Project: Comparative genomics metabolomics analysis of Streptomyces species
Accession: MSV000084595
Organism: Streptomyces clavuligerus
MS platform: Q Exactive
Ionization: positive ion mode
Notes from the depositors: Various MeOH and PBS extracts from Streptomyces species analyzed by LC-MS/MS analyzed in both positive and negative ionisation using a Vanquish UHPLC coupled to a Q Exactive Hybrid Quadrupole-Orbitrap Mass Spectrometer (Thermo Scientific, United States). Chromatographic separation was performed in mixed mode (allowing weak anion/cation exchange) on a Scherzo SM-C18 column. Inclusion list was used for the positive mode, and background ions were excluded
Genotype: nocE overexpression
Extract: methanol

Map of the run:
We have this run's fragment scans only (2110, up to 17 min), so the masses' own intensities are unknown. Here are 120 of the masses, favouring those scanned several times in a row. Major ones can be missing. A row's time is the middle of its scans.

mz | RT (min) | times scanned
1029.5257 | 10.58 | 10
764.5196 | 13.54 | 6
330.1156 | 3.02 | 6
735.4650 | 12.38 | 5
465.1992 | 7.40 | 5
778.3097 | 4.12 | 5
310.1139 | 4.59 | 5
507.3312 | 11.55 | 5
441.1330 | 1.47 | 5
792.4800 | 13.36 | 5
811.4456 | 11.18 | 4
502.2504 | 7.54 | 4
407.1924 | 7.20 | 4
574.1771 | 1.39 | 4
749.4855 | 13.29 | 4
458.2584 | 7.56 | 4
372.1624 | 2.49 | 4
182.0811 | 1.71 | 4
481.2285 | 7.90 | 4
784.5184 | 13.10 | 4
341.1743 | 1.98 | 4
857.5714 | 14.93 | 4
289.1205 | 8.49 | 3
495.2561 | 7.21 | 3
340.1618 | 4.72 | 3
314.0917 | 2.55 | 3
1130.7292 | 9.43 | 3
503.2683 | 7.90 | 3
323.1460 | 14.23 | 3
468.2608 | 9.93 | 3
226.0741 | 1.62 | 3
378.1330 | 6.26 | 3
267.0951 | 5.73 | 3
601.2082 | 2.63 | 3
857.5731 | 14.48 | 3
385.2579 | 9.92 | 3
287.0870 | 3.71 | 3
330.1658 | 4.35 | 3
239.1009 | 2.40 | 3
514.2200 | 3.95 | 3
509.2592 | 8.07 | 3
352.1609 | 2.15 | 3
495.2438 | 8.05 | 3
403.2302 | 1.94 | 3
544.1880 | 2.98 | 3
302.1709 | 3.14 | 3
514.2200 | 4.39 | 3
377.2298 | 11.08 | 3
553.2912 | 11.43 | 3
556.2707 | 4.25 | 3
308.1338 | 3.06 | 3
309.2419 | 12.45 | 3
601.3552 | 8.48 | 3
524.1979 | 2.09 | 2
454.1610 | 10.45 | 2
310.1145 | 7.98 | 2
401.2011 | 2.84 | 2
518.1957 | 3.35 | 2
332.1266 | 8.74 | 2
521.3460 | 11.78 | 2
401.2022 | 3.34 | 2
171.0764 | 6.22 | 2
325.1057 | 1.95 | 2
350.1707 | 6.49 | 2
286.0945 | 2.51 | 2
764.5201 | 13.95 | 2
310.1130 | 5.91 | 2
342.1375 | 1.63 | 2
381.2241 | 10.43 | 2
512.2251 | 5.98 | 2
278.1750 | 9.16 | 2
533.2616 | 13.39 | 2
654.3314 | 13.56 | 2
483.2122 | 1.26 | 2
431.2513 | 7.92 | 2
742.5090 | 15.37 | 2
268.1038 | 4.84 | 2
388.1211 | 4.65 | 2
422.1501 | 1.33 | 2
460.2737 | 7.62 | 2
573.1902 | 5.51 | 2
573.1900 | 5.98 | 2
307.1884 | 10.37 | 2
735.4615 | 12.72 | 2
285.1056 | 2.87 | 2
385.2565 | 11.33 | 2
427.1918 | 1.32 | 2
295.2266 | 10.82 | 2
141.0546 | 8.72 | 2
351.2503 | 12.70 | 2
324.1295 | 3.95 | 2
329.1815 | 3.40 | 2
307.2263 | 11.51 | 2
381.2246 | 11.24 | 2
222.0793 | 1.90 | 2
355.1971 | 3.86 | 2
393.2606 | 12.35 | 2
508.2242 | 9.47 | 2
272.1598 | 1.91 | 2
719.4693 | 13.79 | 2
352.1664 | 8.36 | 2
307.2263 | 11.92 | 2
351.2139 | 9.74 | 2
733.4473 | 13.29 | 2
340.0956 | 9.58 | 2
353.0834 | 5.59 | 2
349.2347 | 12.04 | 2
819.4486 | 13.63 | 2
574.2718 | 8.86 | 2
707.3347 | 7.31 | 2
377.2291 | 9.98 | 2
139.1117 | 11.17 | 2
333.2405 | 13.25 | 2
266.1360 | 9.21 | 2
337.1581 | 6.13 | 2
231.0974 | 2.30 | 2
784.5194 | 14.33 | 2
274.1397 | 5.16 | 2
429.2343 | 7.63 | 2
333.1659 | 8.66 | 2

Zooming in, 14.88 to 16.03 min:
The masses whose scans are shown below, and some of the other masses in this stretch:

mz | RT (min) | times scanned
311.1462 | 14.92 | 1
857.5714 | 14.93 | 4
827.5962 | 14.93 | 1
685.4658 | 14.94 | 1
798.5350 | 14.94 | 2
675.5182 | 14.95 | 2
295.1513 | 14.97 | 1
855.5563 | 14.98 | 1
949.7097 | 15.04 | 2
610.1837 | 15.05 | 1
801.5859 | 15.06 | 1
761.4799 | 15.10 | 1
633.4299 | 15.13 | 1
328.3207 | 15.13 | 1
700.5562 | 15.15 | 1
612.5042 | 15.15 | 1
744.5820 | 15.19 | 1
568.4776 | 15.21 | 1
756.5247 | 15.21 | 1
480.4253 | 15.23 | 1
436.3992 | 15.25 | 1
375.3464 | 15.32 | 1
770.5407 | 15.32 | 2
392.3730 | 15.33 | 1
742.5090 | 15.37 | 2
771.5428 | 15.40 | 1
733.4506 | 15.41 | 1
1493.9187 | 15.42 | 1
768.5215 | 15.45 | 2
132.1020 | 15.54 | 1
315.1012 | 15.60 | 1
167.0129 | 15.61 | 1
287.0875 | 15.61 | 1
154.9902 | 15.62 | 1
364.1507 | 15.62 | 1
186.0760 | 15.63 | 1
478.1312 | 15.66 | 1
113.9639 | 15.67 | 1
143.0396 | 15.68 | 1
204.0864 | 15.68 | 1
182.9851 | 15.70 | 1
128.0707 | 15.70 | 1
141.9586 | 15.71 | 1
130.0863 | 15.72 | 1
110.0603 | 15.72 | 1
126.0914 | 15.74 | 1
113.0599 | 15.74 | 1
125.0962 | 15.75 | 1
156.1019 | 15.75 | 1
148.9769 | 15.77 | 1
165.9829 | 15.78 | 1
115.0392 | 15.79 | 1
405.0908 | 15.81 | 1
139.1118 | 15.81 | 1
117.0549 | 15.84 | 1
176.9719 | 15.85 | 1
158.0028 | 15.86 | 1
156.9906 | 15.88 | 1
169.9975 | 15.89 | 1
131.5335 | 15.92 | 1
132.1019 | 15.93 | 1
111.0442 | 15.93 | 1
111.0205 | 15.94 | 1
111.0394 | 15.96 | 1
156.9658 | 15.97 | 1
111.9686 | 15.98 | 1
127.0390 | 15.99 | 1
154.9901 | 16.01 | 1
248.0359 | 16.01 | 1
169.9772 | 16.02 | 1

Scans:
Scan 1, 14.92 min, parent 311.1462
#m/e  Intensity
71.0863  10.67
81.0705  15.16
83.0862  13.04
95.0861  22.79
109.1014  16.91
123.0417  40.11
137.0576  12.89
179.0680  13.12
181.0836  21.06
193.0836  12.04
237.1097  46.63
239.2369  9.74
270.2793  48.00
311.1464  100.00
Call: C14H24NaO6+; most likely C14H24O6 as [M+Na]+. No structure assigned. This scan alone may not settle the call. Estimated probability 0.79.
Fragment ions: 311.1464 = C14H24NaO6+ (precursor); 237.1097 = C11H18NaO4+ (loss of C3H6O2); 193.0836 = C9H14NaO3+; 181.0836 = C8H14NaO3+; 179.0680 = C8H12NaO3+; 137.0576 = C6H10NaO2+; 123.0417 = C5H8NaO2+; 109.1014 = C8H13+; 95.0861 = C7H11+; 83.0862 = C6H11+; 81.0705 = C6H9+; 71.0863 = C5H11+

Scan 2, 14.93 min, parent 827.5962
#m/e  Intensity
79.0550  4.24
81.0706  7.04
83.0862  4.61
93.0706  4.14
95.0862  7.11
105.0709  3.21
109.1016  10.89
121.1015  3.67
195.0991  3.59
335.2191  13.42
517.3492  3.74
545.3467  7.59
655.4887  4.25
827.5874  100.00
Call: Low-mass fragments fit 121.1015 C9H13+, 109.1016 C8H13+, 95.0862 C7H11+, 93.0706 C7H9+, 83.0862 C6H11+.

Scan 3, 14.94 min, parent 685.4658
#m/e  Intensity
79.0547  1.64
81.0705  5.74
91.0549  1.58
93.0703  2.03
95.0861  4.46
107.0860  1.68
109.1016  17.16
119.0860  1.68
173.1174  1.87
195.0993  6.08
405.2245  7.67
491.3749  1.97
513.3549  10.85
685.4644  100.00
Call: Best ion formula, uncertain: C39H66NaO8+.
Fragment ions: 685.4644 = C39H66NaO8+ (precursor); 513.3549 = C30H50NaO5+; 491.3749 = C30H51O5+; 405.2245 = C21H34NaO6+; 195.0993 = C9H16NaO3+; 173.1174 = C9H17O3+; 119.0860 = C9H11+; 109.1016 = C8H13+; 107.0860 = C8H11+; 95.0861 = C7H11+; 93.0703 = C7H9+; 91.0549 = C7H7+; 81.0705 = C6H9+; 79.0547 = C6H7+

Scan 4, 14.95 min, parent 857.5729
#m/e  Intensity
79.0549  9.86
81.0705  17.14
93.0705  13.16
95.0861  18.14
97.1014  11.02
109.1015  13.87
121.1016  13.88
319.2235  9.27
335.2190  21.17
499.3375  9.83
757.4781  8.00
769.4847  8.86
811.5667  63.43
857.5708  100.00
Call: Low-mass fragments fit 121.1016 C9H13+, 109.1015 C8H13+, 97.1014 C7H13+, 95.0861 C7H11+, 93.0705 C7H9+, 81.0705 C6H9+, 79.0549 C6H7+.

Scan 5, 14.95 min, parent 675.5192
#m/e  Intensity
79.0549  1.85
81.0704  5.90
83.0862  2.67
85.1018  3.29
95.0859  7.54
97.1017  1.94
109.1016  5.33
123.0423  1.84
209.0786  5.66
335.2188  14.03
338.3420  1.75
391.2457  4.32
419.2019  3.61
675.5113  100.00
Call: Low-mass fragments fit 109.1016 C8H13+, 97.1017 C7H13+, 95.0859 C7H11+, 85.1018 C6H13+, 83.0862 C6H11+, 81.0704 C6H9+, 79.0549 C6H7+.

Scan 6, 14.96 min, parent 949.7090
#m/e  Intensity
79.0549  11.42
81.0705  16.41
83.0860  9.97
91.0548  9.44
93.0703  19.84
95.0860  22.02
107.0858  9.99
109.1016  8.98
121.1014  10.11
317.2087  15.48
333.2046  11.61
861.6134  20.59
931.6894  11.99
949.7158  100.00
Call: Best ion formula, uncertain: C57H98NaO9+.
Fragment ions: 949.7158 = C57H98NaO9+ (precursor); 333.2046 = C18H30NaO4+; 317.2087 = C18H30NaO3+; 121.1014 = C9H13+; 109.1016 = C8H13+; 107.0858 = C8H11+; 95.0860 = C7H11+; 93.0703 = C7H9+; 91.0548 = C7H7+; 83.0860 = C6H11+; 81.0705 = C6H9+; 79.0549 = C6H7+

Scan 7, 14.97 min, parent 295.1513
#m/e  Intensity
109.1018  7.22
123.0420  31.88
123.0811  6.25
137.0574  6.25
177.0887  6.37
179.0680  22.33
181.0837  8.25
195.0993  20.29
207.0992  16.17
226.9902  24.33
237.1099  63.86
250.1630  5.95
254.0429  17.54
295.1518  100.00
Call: C14H24NaO5+; most likely C14H24O5 as [M+Na]+. No structure assigned. Estimated probability 0.73.
Fragment ions: 295.1518 = C14H24NaO5+ (precursor); 237.1099 = C11H18NaO4+ (loss of C3H6O); 207.0992 = C10H16NaO3+ (loss of C4H8O2); 195.0993 = C9H16NaO3+; 181.0837 = C8H14NaO3+; 179.0680 = C8H12NaO3+; 177.0887 = C9H14NaO2+; 137.0574 = C6H10NaO2+; 123.0811 = C8H11O+; 123.0420 = C5H8NaO2+; 109.1018 = C8H13+

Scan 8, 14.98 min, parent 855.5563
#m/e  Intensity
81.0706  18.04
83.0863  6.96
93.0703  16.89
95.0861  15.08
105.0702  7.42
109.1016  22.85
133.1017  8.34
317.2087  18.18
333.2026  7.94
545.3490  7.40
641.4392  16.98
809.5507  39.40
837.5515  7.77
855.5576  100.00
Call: Best ion formula, uncertain: C45H79N2O13+. Estimated probability 0.61.
Fragment ions: 855.5576 = C45H79N2O13+ (precursor); 837.5515 = C45H77N2O12+ (loss of H2O); 641.4392 = C34H61N2O9+; 545.3490 = C32H49O7+; 333.2026 = C15H29N2O6+; 317.2087 = C15H29N2O5+; 133.1017 = C10H13+; 109.1016 = C8H13+; 105.0702 = C8H9+; 95.0861 = C7H11+; 93.0703 = C7H9+; 83.0863 = C6H11+; 81.0706 = C6H9+
Chance of each structure for C45H75NO13 [M+NH4]+: CCCCCC=CCC=CCCCCCCC(=O)NC1C(OC(=O)CCC(=O)O)OC(CO)C(OC(=O)CCC(=O)O)C1OC(=O)CCCCCCCCCCCCC: 0.05; other: 0.95

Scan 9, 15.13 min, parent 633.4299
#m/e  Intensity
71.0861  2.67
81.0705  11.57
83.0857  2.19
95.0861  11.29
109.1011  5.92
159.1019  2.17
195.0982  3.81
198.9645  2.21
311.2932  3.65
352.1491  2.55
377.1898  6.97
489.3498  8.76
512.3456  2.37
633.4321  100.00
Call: Low-mass fragments fit 159.1019 C8H15O3+, 109.1011 C8H13+, 95.0861 C7H11+, 83.0857 C6H11+, 81.0705 C6H9+, 71.0861 C5H11+.

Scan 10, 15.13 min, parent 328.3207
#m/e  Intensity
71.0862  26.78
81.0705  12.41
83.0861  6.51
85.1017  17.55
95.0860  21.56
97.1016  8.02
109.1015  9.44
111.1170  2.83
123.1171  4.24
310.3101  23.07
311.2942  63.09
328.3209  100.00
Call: The ion is C20H42NO2+. Estimated probability 1.00. Likely class: Organonitrogen compounds.
Fragment ions: 328.3209 = C20H42NO2+ (precursor); 311.2942 = C20H39O2+ (loss of NH3); 123.1171 = C9H15+; 111.1170 = C8H15+; 109.1015 = C8H13+; 97.1016 = C7H13+; 95.0860 = C7H11+; 85.1017 = C6H13+; 83.0861 = C6H11+; 81.0705 = C6H9+; 71.0862 = C5H11+

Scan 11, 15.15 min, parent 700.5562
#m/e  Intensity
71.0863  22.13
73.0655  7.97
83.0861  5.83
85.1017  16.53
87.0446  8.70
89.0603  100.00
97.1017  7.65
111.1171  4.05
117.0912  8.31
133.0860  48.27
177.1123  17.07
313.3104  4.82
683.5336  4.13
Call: C36H78NO11+; most likely C36H74O11 as [M+NH4]+. No structure assigned. Estimated probability 0.96.
Fragment ions: 683.5336 = C36H75O11+ (loss of NH3); 313.3104 = C20H41O2+; 177.1123 = C8H17O4+; 133.0860 = C6H13O3+; 117.0912 = C6H13O2+; 111.1171 = C8H15+; 97.1017 = C7H13+; 89.0603 = C4H9O2+; 87.0446 = C4H7O2+; 85.1017 = C6H13+; 83.0861 = C6H11+; 73.0655 = C4H9O+; 71.0863 = C5H11+
Chance of each structure for C36H74O11 [M+NH4]+: CCCCCCCCCCCCCCCCOCCOCCOCCOCCOCCOCCOCCOCCOCCOCCO: 0.50; other: 0.50

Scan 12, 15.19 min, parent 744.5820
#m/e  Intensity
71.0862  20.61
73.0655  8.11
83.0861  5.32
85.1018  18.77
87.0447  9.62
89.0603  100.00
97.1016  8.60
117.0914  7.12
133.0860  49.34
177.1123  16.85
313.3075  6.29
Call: C38H82NO12+; most likely C38H78O12 as [M+NH4]+. No structure assigned. Estimated probability 0.97. Likely class: Organooxygen compounds.
Fragment ions: 177.1123 = C8H17O4+; 133.0860 = C6H13O3+; 117.0914 = C6H13O2+; 97.1016 = C7H13+; 89.0603 = C4H9O2+; 87.0447 = C4H7O2+; 85.1018 = C6H13+; 83.0861 = C6H11+; 73.0655 = C4H9O+; 71.0862 = C5H11+
Chance of each structure for C38H78O12 [M+NH4]+: CCCCCCCCCCCCCCCCOCCOCCOCCOCCOCCOCCOCCOCCOCCOCCOCCO: 0.44; other: 0.56

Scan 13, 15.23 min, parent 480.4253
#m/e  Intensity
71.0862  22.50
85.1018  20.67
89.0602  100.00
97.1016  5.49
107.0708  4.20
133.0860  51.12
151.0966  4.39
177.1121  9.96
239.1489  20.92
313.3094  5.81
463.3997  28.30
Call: C26H58NO6+; most likely C26H54O6 as [M+NH4]+. No structure assigned. Estimated probability 0.97. Likely class: Organooxygen compounds.
Fragment ions: 463.3997 = C26H55O6+ (loss of NH3); 239.1489 = C10H23O6+; 151.0966 = C6H15O4+; 107.0708 = C4H11O3+; 97.1016 = C7H13+; 85.1018 = C6H13+; 71.0862 = C5H11+
Chance of each structure for C26H54O6 [M+NH4]+: 2-[2-[2-[2-(2-hexadecoxyethoxy)ethoxy]ethoxy]ethoxy]ethanol, CCCCCCCCCCCCCCCCOCCOCCOCCOCCOCCO: 0.48; other: 0.52

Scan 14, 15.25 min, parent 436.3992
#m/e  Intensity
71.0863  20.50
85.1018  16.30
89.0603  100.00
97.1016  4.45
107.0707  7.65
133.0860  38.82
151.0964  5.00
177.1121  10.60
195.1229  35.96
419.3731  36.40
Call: [M+NH4]+ of C24H50O5; probably 2-[2-[2-(2-hexadecoxyethoxy)ethoxy]ethoxy]ethanol, CCCCCCCCCCCCCCCCOCCOCCOCCOCCO or a near isomer. Estimated probability 0.72. Likely class: Organooxygen compounds.
Fragment ions: 419.3731 = C24H51O5+ (loss of NH3); 195.1229 = C8H19O5+; 151.0964 = C6H15O4+; 107.0707 = C4H11O3+; 97.1016 = C7H13+; 85.1018 = C6H13+; 71.0863 = C5H11+

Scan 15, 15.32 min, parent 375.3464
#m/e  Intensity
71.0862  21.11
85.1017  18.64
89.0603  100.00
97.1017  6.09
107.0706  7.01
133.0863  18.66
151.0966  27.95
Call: Tentatively 2-[2-(2-hexadecoxyethoxy)ethoxy]ethanol, CCCCCCCCCCCCCCCCOCCOCCOCCO or a related isomer (C22H46O4, [M+H]+). Estimated probability 0.70. Likely class: Organooxygen compounds.
Fragment ions: 151.0966 = C6H15O4+; 107.0706 = C4H11O3+; 97.1017 = C7H13+; 85.1017 = C6H13+; 71.0862 = C5H11+

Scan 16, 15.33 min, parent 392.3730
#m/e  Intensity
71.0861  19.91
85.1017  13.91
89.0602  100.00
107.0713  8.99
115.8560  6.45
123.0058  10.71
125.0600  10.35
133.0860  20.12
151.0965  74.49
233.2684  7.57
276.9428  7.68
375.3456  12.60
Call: Elutes with scan 15, and together they fit one molecule, C22H46O4, as [M+H]+ there and [M+NH4]+ here. Tentatively 2-[2-(2-hexadecoxyethoxy)ethoxy]ethanol, CCCCCCCCCCCCCCCCOCCOCCOCCO or a related isomer (C22H46O4, [M+NH4]+). Estimated probability 0.70. Likely class: Organooxygen compounds.
Fragment ions: 151.0965 = C6H15O4+; 107.0713 = C4H11O3+; 85.1017 = C6H13+; 71.0861 = C5H11+

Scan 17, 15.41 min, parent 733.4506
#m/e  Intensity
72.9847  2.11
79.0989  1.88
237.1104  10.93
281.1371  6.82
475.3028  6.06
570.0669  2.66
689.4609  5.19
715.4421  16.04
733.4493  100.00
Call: C39H66NaO11+; most likely C39H66O11 as [M+Na]+. No structure assigned. Estimated probability 0.98.
Fragment ions: 733.4493 = C39H66NaO11+ (precursor); 715.4421 = C39H64NaO10+ (loss of H2O); 689.4609 = C38H66NaO9+ (loss of CO2); 475.3028 = C26H44NaO6+; 281.1371 = C13H22NaO5+; 237.1104 = C11H18NaO4+
Chance of each structure for C39H66O11 [M+Na]+: O-Demethylabierixin, CC(=CC(C)C(=O)O)CCC(O)CC1CC(O)C(C)C2(O1)OC(C)(C1CCC(C)(C3OC(C4OC(O)(CO)C(C)CC4C)CC3C)O1)CC2C: 0.19; CC1CC(C)C(O)(CO)OC1C1CC(C)C(C2(C)CCC(C3(C)CC(C)C4(OC(CC5CCC(C)C(C(C)C(=O)O)O5)CC(O)C4C)O3)O2)O1 (in silico): 0.14; other: 0.67

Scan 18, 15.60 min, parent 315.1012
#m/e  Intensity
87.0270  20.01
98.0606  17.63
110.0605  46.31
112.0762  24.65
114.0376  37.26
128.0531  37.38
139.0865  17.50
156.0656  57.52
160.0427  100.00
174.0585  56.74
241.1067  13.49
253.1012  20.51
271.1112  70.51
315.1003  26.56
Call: C13H19N2O5S+; most likely C13H18N2O5S as [M+H]+. No structure assigned. Estimated probability 0.96.
Fragment ions: 315.1003 = C13H19N2O5S+ (precursor); 271.1112 = C12H19N2O3S+ (loss of CO2); 253.1012 = C12H17N2O2S+ (loss of CH2O3); 241.1067 = C12H17O5+ (loss of CH2N2S); 174.0585 = C7H12NO2S+; 160.0427 = C6H10NO2S+; 156.0656 = C7H10NO3+; 139.0865 = C7H11N2O+; 128.0531 = C6H10NS+; 114.0376 = C5H8NS+; 112.0762 = C6H10NO+; 110.0605 = C6H8NO+; 98.0606 = C5H8NO+; 87.0270 = C4H7S+

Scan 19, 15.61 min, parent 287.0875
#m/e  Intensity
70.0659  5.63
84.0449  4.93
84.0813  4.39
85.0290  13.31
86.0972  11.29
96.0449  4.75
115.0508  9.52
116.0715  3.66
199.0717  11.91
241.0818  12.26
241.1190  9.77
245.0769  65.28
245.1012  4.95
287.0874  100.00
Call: The ion is C11H15N2O7+. Estimated probability 0.99. Likely class: Carboxylic acids and derivatives.
Fragment ions: 287.0874 = C11H15N2O7+ (precursor); 245.0769 = C9H13N2O6+ (loss of C2H2O); 241.0818 = C10H13N2O5+ (loss of CH2O2); 199.0717 = C8H11N2O4+ (loss of C3H4O3); 116.0715 = C5H10NO2+; 115.0508 = C4H7N2O2+; 96.0449 = C5H6NO+; 86.0972 = C5H12N+; 85.0290 = C4H5O2+; 84.0813 = C5H10N+; 84.0449 = C4H6NO+; 70.0659 = C4H8N+

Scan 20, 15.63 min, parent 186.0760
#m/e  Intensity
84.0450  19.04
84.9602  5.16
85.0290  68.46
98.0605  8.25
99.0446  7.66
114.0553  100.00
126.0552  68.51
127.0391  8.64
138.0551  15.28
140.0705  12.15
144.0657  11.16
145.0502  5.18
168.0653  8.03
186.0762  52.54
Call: The ion is C8H12NO4+. Estimated probability 1.00.
Fragment ions: 186.0762 = C8H12NO4+ (precursor); 168.0653 = C8H10NO3+ (loss of H2O); 145.0502 = C6H9O4+ (loss of C2H3N); 144.0657 = C6H10NO3+ (loss of C2H2O); 140.0705 = C7H10NO2+ (loss of CH2O2); 138.0551 = C7H8NO2+ (loss of CH4O2); 127.0391 = C6H7O3+ (loss of C2H5NO); 126.0552 = C6H8NO2+ (loss of C2H4O2); 114.0553 = C5H8NO2+ (loss of C3H4O2); 99.0446 = C5H7O2+ (loss of C3H5NO2); 98.0605 = C5H8NO+ (loss of C3H4O3); 85.0290 = C4H5O2+; 84.0450 = C4H6NO+

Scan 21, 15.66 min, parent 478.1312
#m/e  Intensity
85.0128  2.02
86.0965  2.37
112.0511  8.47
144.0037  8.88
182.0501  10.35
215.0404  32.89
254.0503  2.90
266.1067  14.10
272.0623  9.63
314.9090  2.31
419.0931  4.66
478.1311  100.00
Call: Low-mass fragments fit 112.0511 C4H6N3O+, 86.0965 C5H12N+.

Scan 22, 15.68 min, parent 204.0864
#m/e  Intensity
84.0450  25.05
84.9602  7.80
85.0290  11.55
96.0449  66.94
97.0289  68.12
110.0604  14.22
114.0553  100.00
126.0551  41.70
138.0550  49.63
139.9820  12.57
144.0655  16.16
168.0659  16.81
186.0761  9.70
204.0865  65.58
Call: The ion is C8H14NO5+. Estimated probability 1.00. Likely class: Organooxygen compounds.
Fragment ions: 204.0865 = C8H14NO5+ (precursor); 186.0761 = C8H12NO4+ (loss of H2O); 168.0659 = C8H10NO3+ (loss of 2 H2O); 144.0655 = C6H10NO3+ (loss of C2H4O2); 138.0550 = C7H8NO2+; 126.0551 = C6H8NO2+ (loss of C2H6O3); 114.0553 = C5H8NO2+ (loss of C3H6O3); 110.0604 = C6H8NO+ (loss of C2H6O4); 97.0289 = C5H5O2+; 96.0449 = C5H6NO+; 85.0290 = C4H5O2+; 84.0450 = C4H6NO+

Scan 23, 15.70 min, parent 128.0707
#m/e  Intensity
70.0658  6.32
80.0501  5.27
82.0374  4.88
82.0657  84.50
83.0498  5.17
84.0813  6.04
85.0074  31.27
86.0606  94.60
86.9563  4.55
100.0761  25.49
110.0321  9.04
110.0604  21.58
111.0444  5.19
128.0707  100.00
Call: The ion is C6H10NO2+. Estimated probability 0.99.
Fragment ions: 128.0707 = C6H10NO2+ (precursor); 111.0444 = C6H7O2+ (loss of NH3); 110.0604 = C6H8NO+ (loss of H2O); 100.0761 = C5H10NO+ (loss of CO); 86.0606 = C4H8NO+ (loss of C2H2O); 84.0813 = C5H10N+ (loss of CO2); 83.0498 = C5H7O+ (loss of CH3NO); 82.0657 = C5H8N+ (loss of CH2O2); 80.0501 = C5H6N+ (loss of CH4O2); 70.0658 = C4H8N+ (loss of C2H2O2)

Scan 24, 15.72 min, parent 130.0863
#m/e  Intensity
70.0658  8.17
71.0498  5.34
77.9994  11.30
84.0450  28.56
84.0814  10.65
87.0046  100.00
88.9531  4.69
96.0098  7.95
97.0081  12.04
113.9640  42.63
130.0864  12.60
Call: C6H12NO2+; most likely C6H11NO2 as [M+H]+. No structure assigned. Some main peaks are unassigned, so the spectrum may be mixed.

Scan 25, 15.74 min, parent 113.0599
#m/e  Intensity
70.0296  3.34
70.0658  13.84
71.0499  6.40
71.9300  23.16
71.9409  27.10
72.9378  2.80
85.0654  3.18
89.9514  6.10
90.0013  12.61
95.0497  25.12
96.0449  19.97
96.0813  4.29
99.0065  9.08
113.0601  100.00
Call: Elutes with scan 24, and the two masses fit one molecule, C6H11NO2, as [M+H]+ there and [M+H-NH3]+ here. Going by this scan only: Mass differences fit H2O to 95.0497, CO to 85.0654, C2H2O to 71.0499. Low-mass fragments fit 95.0497 C6H7O+, 85.0654 C5H9O+.

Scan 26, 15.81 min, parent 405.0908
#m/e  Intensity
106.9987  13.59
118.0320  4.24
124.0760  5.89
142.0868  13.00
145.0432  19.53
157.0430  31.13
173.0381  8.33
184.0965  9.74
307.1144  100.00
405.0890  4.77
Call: Likely CSSCCNC(=O)CCNC(=O)C(O)C(C)(C)COP(=O)(O)O (C12H25N2O7PS2, [M+H]+). Estimated probability 0.74.
Fragment ions: 405.0890 = C12H26N2O7PS2+ (precursor); 307.1144 = C12H23N2O3S2+ from *CC(C)(C)C(O)C(=O)NCCC(=O)NCCSSC; 184.0965 = C9H14NO3+; 173.0381 = C6H9N2O2S+; 157.0430 = C6H9N2OS+; 145.0432 = C5H9N2OS+; 142.0868 = C7H12NO2+; 124.0760 = C7H10NO+; 118.0320 = C4H8NOS+
Chance of each structure for C12H25N2O7PS2 [M+H]+: CSSCCNC(=O)CCNC(=O)C(O)C(C)(C)COP(=O)(O)O: 0.74; other: 0.26

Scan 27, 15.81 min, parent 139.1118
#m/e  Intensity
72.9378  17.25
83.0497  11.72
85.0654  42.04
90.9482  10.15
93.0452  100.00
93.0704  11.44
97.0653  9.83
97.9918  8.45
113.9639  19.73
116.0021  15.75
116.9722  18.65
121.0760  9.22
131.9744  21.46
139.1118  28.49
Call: C9H15O+; most likely C9H14O as [M+H]+. No structure assigned. Some main peaks are unassigned, so the spectrum may be mixed.

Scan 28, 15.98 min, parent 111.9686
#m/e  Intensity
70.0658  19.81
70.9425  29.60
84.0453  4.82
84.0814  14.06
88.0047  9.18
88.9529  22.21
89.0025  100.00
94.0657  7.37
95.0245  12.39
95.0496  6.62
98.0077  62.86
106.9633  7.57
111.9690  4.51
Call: Unknown.

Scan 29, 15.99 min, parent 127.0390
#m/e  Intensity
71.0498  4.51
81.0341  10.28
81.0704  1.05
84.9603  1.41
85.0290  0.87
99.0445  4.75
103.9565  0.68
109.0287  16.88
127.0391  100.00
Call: Level 3: related to the [M+H]+ ion of patulin, O=C1C=C2C(=CCOC2O)O1, with -CO (-27.9949 Da). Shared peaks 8, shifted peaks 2. Formula C6H6O3, [M+H]+. The scaffold is a hypothesis.
Fragment ions: 127.0391 = C6H7O3+ (precursor); 109.0287 = C6H5O2+ (loss of H2O); 99.0445 = C5H7O2+ (loss of CO); 85.0290 = C4H5O2+ (loss of C2H2O); 81.0341 = C5H5O+ (loss of CH2O2); 71.0498 = C4H7O+ (loss of C2O2)

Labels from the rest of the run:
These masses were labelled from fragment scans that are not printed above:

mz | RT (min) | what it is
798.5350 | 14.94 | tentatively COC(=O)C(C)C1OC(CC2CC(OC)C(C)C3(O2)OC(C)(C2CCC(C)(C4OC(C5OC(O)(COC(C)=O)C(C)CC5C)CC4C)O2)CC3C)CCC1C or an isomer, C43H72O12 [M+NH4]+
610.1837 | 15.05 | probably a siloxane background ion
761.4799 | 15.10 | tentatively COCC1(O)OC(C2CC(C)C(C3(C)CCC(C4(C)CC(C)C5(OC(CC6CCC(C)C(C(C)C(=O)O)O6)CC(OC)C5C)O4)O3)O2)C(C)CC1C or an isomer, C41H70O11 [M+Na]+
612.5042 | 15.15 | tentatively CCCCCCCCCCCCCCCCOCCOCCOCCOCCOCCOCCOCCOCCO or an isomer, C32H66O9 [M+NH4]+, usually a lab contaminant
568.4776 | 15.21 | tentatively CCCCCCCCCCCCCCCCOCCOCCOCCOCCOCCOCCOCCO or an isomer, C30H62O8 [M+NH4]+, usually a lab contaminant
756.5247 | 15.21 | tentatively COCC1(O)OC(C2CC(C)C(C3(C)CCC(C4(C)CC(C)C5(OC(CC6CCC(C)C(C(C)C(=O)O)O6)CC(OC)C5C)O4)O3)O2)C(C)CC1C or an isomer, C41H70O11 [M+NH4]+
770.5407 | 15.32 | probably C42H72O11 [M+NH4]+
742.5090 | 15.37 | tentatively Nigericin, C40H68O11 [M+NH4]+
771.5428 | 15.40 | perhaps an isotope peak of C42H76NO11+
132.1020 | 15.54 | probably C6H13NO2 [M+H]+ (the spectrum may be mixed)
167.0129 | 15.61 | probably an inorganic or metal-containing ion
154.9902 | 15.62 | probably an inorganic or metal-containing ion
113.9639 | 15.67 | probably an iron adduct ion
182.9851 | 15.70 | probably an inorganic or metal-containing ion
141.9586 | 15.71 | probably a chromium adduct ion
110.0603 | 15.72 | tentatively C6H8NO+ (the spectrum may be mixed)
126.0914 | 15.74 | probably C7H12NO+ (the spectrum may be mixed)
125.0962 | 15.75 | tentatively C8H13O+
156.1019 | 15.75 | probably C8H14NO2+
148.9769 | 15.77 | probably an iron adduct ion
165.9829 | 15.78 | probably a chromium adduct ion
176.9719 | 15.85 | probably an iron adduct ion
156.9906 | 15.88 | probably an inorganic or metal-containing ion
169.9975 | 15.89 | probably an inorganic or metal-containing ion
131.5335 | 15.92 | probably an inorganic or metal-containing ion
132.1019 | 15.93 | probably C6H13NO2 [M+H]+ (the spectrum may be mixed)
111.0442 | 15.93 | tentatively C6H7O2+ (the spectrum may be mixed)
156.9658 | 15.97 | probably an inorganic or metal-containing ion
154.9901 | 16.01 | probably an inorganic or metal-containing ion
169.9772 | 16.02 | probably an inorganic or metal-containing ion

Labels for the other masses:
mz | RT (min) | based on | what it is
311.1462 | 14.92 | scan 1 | probably C14H24O6 [M+Na]+
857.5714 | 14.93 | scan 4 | unassigned
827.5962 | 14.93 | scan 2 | unassigned
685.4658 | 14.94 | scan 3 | tentatively C39H66NaO8+
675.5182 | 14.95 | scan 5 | unassigned
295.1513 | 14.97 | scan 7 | probably C14H24O5 [M+Na]+
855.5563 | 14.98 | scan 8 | tentatively C45H79N2O13+
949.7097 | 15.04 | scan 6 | tentatively C57H98NaO9+
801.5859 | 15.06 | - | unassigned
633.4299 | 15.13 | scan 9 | unassigned
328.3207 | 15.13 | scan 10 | C20H42NO2+
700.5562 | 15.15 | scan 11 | probably C36H74O11 [M+NH4]+, in a PEG-type series, so probably a contaminant
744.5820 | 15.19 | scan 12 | probably C38H78O12 [M+NH4]+, in a PEG-type series, so probably a contaminant
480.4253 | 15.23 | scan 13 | probably C26H54O6 [M+NH4]+, in a PEG-type series, so probably a contaminant
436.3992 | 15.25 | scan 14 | likely 2-[2-[2-(2-hexadecoxyethoxy)ethoxy]ethoxy]ethanol or an isomer, C24H50O5 [M+NH4]+, usually a lab contaminant
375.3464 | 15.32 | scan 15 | tentatively 2-[2-(2-hexadecoxyethoxy)ethoxy]ethanol or an isomer, C22H46O4 [M+H]+, usually a lab contaminant
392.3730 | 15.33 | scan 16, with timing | probably [M+NH4]+ of the molecule that gives 375.3464 (tentatively 2-[2-(2-hexadecoxyethoxy)ethoxy]ethanol or an isomer), usually a lab contaminant
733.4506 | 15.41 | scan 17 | probably C39H66O11 [M+Na]+
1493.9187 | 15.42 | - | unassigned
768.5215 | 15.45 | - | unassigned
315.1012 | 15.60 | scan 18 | probably C13H18N2O5S [M+H]+
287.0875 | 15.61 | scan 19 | C11H15N2O7+
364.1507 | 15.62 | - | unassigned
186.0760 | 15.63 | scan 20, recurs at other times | C8H12NO4+ (perhaps background, or a peak's tail)
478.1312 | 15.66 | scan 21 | unassigned
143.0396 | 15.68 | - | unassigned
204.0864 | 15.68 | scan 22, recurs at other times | C8H14NO5+ (perhaps background, or a peak's tail)
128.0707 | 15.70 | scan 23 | C6H10NO2+
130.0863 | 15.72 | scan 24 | probably C6H11NO2 [M+H]+ (the spectrum may be mixed)
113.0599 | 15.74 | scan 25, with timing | probably [M+H-NH3]+ of the molecule that gives 130.0863 (C6H11NO2)
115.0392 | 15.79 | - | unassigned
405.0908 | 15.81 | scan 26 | likely CSSCCNC(=O)CCNC(=O)C(O)C(C)(C)COP(=O)(O)O, C12H25N2O7PS2 [M+H]+
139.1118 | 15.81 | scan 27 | probably C9H14O [M+H]+ (the spectrum may be mixed)
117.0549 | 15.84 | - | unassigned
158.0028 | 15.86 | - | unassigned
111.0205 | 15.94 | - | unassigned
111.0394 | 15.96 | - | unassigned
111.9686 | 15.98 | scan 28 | unassigned
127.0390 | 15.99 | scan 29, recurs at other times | probably C6H6O3 [M+H]+ (perhaps background, or a peak's tail)
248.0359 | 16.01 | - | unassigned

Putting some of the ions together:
- At 15.32 min, 2 masses probably come from one molecule, tentatively 2-[2-(2-hexadecoxyethoxy)ethoxy]ethanol or an isomer (C22H46O4), usually a lab contaminant: 375.3464 [M+H]+ and 392.3730 [M+NH4]+.
- At 15.72 min, 2 masses probably come from one molecule, C6H11NO2: 130.0863 [M+H]+ and 113.0599 [M+H-NH3]+.